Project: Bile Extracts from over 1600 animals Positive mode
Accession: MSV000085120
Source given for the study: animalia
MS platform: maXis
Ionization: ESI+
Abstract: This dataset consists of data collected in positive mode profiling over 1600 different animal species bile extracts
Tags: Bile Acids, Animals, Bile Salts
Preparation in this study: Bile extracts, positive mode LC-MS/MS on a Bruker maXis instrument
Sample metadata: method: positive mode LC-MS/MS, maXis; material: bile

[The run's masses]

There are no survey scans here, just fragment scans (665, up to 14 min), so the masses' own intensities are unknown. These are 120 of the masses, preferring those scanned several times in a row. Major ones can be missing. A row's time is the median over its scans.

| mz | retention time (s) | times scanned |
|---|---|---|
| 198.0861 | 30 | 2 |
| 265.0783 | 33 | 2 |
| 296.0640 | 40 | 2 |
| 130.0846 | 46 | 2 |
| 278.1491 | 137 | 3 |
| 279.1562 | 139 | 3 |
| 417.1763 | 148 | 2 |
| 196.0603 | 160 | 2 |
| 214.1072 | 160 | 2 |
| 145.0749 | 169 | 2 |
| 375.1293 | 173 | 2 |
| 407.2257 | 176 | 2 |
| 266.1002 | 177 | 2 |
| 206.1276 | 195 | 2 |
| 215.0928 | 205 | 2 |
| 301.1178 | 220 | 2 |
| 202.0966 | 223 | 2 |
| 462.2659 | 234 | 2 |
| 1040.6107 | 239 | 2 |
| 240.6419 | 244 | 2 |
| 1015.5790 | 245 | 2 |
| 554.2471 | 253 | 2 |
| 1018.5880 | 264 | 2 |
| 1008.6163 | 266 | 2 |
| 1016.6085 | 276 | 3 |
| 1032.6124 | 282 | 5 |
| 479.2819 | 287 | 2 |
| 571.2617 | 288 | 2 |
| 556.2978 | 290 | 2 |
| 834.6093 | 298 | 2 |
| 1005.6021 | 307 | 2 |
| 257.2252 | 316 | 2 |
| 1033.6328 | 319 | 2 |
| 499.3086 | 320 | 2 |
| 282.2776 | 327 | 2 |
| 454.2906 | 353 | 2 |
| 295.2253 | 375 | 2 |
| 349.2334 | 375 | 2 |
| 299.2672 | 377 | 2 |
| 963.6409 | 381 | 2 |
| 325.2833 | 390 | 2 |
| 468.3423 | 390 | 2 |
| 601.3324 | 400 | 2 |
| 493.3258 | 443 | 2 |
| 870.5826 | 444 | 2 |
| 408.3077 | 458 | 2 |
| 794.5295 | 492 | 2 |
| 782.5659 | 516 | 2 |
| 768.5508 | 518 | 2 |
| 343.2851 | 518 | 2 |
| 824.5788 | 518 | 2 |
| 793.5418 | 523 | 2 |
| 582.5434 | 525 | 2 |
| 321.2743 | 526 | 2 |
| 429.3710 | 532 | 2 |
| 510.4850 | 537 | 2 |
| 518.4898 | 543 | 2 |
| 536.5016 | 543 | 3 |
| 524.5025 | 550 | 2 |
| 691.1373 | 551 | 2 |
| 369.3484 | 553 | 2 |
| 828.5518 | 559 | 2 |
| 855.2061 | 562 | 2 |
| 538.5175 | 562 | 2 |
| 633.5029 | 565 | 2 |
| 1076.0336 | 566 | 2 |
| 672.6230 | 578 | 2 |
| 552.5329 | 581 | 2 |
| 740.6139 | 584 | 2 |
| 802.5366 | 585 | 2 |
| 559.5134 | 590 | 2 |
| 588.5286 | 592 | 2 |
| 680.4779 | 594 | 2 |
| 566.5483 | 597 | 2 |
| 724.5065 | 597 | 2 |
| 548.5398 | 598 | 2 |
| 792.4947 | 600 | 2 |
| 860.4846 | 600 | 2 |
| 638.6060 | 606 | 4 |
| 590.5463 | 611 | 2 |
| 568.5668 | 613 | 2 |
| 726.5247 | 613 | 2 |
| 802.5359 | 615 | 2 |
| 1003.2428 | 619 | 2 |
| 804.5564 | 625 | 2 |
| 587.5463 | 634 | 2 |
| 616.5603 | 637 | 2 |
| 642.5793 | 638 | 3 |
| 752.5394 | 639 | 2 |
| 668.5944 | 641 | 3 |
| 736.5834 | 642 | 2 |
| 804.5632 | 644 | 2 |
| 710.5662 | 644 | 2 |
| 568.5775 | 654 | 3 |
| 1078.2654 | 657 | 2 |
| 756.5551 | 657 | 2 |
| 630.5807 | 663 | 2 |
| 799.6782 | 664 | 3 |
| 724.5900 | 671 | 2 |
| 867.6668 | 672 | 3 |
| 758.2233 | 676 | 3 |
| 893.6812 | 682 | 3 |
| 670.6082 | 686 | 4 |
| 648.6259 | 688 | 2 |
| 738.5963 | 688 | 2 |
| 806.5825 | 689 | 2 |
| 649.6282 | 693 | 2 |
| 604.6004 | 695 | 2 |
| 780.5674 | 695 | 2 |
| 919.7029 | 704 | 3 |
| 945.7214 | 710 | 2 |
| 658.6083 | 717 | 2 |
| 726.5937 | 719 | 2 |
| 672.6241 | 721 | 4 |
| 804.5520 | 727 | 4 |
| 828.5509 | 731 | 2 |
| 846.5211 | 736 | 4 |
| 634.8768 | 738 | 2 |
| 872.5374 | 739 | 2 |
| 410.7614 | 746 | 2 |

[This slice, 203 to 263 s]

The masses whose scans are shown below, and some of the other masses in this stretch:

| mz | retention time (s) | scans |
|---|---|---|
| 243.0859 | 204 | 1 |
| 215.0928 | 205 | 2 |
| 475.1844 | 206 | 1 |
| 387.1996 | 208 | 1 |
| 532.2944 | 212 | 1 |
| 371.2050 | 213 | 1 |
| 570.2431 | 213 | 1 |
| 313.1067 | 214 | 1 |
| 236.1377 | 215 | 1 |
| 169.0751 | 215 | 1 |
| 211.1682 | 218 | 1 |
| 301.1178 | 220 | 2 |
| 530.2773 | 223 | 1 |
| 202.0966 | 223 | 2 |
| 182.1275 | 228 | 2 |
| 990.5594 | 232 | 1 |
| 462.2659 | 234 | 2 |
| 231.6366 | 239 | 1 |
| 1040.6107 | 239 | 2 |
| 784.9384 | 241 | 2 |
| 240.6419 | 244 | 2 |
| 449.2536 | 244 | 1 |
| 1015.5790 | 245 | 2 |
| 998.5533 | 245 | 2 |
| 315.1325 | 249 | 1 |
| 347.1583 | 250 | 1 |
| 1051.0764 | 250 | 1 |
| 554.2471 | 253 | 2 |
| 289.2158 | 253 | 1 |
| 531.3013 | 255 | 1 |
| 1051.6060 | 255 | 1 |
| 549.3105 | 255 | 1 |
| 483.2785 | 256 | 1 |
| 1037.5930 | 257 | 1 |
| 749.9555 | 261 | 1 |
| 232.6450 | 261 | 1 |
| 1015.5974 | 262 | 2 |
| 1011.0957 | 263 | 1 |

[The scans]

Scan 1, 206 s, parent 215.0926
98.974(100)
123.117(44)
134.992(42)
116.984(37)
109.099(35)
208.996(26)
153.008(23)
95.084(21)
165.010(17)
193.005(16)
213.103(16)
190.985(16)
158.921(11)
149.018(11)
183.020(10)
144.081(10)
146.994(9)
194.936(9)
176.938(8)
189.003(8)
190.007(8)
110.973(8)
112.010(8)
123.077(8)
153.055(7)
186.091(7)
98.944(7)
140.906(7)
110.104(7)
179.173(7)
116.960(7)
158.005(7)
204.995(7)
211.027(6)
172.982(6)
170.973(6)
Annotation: Small ions: 144.081 C10H10N+, 123.117 C9H15+. Formula: undetermined. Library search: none.

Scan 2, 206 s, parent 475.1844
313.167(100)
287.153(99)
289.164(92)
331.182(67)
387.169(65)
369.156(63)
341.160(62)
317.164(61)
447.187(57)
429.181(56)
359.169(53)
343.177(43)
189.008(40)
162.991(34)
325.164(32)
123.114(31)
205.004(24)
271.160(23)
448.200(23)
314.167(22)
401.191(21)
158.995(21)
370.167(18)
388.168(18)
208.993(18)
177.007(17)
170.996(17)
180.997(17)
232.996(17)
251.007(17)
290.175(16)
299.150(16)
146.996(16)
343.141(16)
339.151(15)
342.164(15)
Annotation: Mass differences fit CO to 447.187, C5H8O4 to 343.141, C6H8O6 to 299.150. Formula: undetermined. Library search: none.

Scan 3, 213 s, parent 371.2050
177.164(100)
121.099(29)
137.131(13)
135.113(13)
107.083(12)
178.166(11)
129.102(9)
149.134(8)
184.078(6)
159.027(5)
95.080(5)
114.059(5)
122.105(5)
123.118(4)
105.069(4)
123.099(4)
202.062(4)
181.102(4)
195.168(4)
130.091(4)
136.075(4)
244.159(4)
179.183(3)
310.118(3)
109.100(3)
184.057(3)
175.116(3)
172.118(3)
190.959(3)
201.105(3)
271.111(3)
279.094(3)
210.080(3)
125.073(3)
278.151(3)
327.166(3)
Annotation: Tentative composition C19H31O7+. Estimated probability 0.55.
Peak assignments: 137.131 C10H17+; 159.027 C6H7O5+; 177.164 C13H21+

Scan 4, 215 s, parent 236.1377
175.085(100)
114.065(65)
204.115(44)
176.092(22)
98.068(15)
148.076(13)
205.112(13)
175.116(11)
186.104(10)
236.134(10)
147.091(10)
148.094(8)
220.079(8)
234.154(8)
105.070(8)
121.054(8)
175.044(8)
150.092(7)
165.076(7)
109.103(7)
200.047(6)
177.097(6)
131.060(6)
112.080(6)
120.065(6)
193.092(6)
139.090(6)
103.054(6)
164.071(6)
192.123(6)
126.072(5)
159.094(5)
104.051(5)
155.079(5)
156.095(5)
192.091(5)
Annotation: Small ions: 105.070 C8H9+, 103.054 C8H7+. Formula: undetermined. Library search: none.

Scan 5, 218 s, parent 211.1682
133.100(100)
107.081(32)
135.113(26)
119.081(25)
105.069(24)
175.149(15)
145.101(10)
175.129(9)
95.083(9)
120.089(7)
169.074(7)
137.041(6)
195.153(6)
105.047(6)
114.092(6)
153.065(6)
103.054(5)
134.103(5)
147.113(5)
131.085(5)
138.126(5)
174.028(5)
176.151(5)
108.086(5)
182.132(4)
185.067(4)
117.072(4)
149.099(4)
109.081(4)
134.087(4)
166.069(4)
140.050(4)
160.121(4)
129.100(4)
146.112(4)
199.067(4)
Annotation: The ion is C13H23O2+. Estimated probability 0.95.
Peak assignments: 103.054 C8H7+; 105.069 C8H9+; 131.085 C10H11+; 133.100 C10H13+; 145.101 C11H13+

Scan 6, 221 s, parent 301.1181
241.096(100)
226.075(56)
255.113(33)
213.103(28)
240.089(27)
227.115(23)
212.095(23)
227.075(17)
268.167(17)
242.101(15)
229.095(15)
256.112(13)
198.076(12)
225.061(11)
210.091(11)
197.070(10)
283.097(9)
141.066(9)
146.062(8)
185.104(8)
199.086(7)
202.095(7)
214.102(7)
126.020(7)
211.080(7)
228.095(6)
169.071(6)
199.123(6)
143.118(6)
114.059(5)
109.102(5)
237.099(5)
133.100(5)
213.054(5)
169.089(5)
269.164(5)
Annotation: C16H17N2O4+; most likely C16H16N2O4 as [M+H]+. No structure assigned. Estimated probability 0.74.
Peak assignments: 109.102 C8H13+; 133.100 C10H13+; 141.066 C6H9N2O2+; 197.070 C12H9N2O+; 198.076 C9H12NO4+; 199.086 C12H11N2O+; 199.123 C13H15N2+; 210.091 C14H12NO+ (C2H5NO3 lost); 213.054 C13H9O3+ (C3H8N2O lost); 213.103 C13H13N2O+ (C3H4O3 lost); 227.115 C14H15N2O+ (C2H2O3 lost); 229.095 C13H13N2O2+ (C3H4O2 lost); 237.099 C15H13N2O+ (CH2O2 + H2O lost); 241.096 C14H13N2O2+ (C2H4O2 lost); 255.113 C15H15N2O2+ (CH2O2 lost)

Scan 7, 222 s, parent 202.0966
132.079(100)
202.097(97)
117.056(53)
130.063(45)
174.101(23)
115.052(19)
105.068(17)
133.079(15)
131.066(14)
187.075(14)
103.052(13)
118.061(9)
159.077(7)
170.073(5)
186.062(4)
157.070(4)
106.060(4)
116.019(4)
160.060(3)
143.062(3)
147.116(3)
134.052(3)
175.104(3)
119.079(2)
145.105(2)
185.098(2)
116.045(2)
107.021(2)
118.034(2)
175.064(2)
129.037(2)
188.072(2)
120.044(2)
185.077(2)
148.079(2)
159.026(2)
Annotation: The ion is C11H12N3O+. Estimated probability 1.00.
Peak assignments: 103.052 C8H7+ (C3H5N3O lost); 105.068 C8H9+ (C3H3N3O lost); 130.063 C9H8N+ (C2H4N2O lost); 132.079 C9H10N+ (C2H2N2O lost); 174.101 C10H12N3+ (CO lost); 202.097 precursor

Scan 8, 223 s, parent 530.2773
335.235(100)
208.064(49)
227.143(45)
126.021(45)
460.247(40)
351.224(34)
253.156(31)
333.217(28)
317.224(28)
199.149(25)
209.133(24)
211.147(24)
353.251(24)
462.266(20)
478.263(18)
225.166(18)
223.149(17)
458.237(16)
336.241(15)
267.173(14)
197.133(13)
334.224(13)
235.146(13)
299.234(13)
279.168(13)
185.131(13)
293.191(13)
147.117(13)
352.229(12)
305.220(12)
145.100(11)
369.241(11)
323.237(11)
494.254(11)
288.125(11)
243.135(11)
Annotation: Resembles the [M+H]+ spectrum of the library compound (CC(CCC(=O)NCCS(=O)(=O)O)C1CCC2C3C(O)CC4CC(=O)CCC4(C)C3CC(O)C12C, m/z 514.2833); the precursor differs by +O. (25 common, 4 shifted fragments) That gives C26H43NO8S ([M+H]+). The scaffold is a hypothesis.
Peak assignments: 126.021 C2H8NO3S+; 145.100 C11H13+; 185.131 C14H17+; 208.064 C7H14NO4S+; 211.147 C16H19+; 223.149 C14H23S+; 225.166 C14H25S+; 227.143 C16H19O+; 235.146 C18H19+; 243.135 C16H19O2+; 253.156 C18H21O+; 267.173 C19H23O+; 293.191 C18H29OS+; 317.224 C24H29+; 333.217 C24H29O+; 494.254 C26H40NO6S+ (2 H2O lost)

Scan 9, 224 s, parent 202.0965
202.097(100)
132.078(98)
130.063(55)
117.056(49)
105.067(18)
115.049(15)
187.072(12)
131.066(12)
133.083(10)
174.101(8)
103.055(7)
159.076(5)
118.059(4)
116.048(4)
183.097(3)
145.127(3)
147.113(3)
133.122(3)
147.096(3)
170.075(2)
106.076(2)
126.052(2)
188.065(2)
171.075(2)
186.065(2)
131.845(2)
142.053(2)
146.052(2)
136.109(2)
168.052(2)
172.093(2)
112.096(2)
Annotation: Tentative composition C11H12N3O+. The call may need more than this one scan.

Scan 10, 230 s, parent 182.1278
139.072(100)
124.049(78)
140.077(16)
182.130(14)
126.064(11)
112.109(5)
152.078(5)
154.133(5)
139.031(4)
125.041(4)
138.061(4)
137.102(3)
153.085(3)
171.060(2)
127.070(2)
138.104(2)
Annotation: Candidate ion formulas, none certain: C9H16N3O+, score 0.24. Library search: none.

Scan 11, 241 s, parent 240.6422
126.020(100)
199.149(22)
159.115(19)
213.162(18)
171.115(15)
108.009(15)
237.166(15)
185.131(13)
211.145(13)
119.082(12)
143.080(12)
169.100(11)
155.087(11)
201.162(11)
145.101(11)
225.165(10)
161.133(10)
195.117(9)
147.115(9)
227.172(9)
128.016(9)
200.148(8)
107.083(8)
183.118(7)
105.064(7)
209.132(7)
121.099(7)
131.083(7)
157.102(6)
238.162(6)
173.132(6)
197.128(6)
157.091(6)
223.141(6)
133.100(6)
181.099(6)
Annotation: Formula: undetermined. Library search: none.

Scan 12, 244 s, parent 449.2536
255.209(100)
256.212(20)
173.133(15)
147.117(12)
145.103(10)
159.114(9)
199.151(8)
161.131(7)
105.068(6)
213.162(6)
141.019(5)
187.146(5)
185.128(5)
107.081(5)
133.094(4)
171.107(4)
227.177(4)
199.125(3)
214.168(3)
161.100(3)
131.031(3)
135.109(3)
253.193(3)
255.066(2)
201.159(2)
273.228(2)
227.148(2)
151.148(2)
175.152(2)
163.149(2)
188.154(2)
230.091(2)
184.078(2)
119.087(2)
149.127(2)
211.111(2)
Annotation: The ion is C25H37O7+. A better scan would help confirm this. Estimated probability 0.96.
Peak assignments: 105.068 C8H9+; 147.117 C11H15+; 161.131 C12H17+; 173.133 C13H17+; 187.146 C14H19+; 213.162 C16H21+; 255.209 C19H27+

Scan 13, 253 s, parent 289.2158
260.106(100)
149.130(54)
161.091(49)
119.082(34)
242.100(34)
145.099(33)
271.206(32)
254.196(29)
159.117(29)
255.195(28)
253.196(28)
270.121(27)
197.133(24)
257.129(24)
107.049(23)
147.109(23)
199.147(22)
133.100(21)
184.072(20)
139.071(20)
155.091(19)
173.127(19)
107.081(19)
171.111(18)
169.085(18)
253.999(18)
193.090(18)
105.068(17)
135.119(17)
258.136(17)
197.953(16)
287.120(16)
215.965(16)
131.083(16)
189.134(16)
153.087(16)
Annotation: Tentative composition C19H29O2+.

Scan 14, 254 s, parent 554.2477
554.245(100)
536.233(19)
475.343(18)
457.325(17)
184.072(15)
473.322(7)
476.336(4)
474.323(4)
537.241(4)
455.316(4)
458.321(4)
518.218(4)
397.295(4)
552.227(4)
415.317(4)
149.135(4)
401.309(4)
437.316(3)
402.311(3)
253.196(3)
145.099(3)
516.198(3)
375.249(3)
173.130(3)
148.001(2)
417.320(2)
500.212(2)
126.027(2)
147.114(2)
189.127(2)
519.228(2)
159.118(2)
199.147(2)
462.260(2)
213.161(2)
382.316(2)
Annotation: Mass differences fit H2O to 536.233, 3 H2O to 500.212. Formula: undetermined. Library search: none.

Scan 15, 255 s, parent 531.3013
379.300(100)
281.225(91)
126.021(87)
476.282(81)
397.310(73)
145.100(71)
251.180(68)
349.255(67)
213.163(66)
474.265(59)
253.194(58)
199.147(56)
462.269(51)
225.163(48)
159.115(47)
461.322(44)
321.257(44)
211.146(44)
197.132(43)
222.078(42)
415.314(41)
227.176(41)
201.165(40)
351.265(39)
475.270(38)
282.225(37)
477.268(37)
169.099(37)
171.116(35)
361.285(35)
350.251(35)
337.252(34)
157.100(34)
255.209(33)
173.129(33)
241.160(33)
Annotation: Tentative composition C27H47O8S+. A better scan would help confirm this. Estimated probability 0.88.
Peak assignments: 145.100 C11H13+; 157.100 C12H13+; 159.115 C12H15+; 169.099 C13H13+; 171.116 C13H15+; 197.132 C15H17+; 199.147 C15H19+; 201.165 C12H25S+; 211.146 C16H19+; 213.163 C16H21+; 225.163 C17H21+; 241.160 C14H25OS+; 253.194 C19H25+; 255.209 C19H27+; 281.225 C21H29+; 351.265 C25H35O+; 397.310 C24H45O2S+; 475.270 C24H43O7S+ (C3H4O lost); 477.268 C27H41O5S+ (3 H2O lost)

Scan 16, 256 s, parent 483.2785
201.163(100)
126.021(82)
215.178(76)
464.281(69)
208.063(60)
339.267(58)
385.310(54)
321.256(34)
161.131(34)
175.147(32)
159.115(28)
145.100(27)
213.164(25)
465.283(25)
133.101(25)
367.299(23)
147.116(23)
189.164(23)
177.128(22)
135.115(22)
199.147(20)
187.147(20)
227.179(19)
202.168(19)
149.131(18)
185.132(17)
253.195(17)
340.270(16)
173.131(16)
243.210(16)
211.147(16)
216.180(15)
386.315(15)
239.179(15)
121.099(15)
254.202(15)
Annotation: Tentative composition C26H43O6S+. Estimated probability 0.72.
Peak assignments: 121.099 C9H13+; 133.101 C10H13+; 135.115 C10H15+; 145.100 C11H13+; 147.116 C11H15+; 149.131 C11H17+; 159.115 C12H15+; 161.131 C12H17+; 173.131 C13H17+; 175.147 C13H19+; 177.128 C12H17O+; 185.132 C14H17+; 187.147 C14H19+; 189.164 C14H21+; 199.147 C15H19+; 201.163 C15H21+; 211.147 C16H19+; 215.178 C16H23+; 227.179 C17H23+; 239.179 C18H23+; 243.210 C18H27+; 367.299 C23H43OS+; 385.310 C26H41O2+ (H2O4S lost)

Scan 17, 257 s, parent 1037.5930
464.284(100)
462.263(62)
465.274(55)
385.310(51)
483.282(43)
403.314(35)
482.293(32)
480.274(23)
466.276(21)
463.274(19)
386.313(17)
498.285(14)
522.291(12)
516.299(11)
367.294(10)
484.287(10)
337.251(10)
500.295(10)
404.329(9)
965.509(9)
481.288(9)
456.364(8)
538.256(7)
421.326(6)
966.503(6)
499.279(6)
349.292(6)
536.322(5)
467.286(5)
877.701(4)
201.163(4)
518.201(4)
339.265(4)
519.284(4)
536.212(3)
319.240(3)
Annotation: Tentative composition C52H93O16S2+. A better scan would help confirm this. Estimated probability 0.82.
Peak assignments: 201.163 C15H21+; 421.326 C26H45O4+; 465.274 C33H37O2+; 483.282 C23H47O6S2+; 499.279 C33H39O4+

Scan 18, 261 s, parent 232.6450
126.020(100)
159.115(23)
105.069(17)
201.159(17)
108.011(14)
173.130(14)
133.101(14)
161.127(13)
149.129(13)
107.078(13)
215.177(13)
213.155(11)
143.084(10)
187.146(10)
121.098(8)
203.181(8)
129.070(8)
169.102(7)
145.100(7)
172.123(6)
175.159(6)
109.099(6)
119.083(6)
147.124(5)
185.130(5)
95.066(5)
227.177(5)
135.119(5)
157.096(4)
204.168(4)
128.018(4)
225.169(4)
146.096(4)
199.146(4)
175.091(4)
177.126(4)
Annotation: Formula: undetermined. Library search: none.

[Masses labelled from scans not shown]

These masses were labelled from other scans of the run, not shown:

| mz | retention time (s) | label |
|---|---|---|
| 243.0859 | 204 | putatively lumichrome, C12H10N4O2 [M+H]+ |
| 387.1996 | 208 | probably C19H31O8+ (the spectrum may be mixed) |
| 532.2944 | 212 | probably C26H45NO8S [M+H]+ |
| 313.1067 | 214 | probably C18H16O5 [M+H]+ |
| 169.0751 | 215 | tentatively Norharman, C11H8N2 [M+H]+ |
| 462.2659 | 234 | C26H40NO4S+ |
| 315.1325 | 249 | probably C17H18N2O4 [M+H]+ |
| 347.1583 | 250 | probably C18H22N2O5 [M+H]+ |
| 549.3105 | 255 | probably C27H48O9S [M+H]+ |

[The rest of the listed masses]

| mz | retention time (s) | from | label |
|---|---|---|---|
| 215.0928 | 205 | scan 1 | unknown |
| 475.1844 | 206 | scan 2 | unknown |
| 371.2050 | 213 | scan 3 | tentatively C19H31O7+ |
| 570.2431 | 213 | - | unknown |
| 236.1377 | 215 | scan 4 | unknown |
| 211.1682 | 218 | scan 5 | C13H23O2+ |
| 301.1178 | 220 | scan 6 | probably C16H16N2O4 [M+H]+ |
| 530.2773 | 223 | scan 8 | probably C26H43NO8S [M+H]+ |
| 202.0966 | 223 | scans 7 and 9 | C11H12N3O+ |
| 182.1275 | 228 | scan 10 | unknown |
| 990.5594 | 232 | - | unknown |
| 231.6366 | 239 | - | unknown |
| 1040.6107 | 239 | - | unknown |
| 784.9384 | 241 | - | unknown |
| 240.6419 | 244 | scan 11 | unknown |
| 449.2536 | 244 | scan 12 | probably C25H37O7+ |
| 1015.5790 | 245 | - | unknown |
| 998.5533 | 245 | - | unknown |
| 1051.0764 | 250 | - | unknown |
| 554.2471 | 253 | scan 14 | unknown |
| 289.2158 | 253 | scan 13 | tentatively C19H29O2+ |
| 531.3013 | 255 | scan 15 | tentatively C27H47O8S+ |
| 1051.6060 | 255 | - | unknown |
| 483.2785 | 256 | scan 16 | tentatively C26H43O6S+ |
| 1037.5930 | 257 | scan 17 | tentatively C52H93O16S2+ |
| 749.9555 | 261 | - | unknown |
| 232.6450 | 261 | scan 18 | unknown |
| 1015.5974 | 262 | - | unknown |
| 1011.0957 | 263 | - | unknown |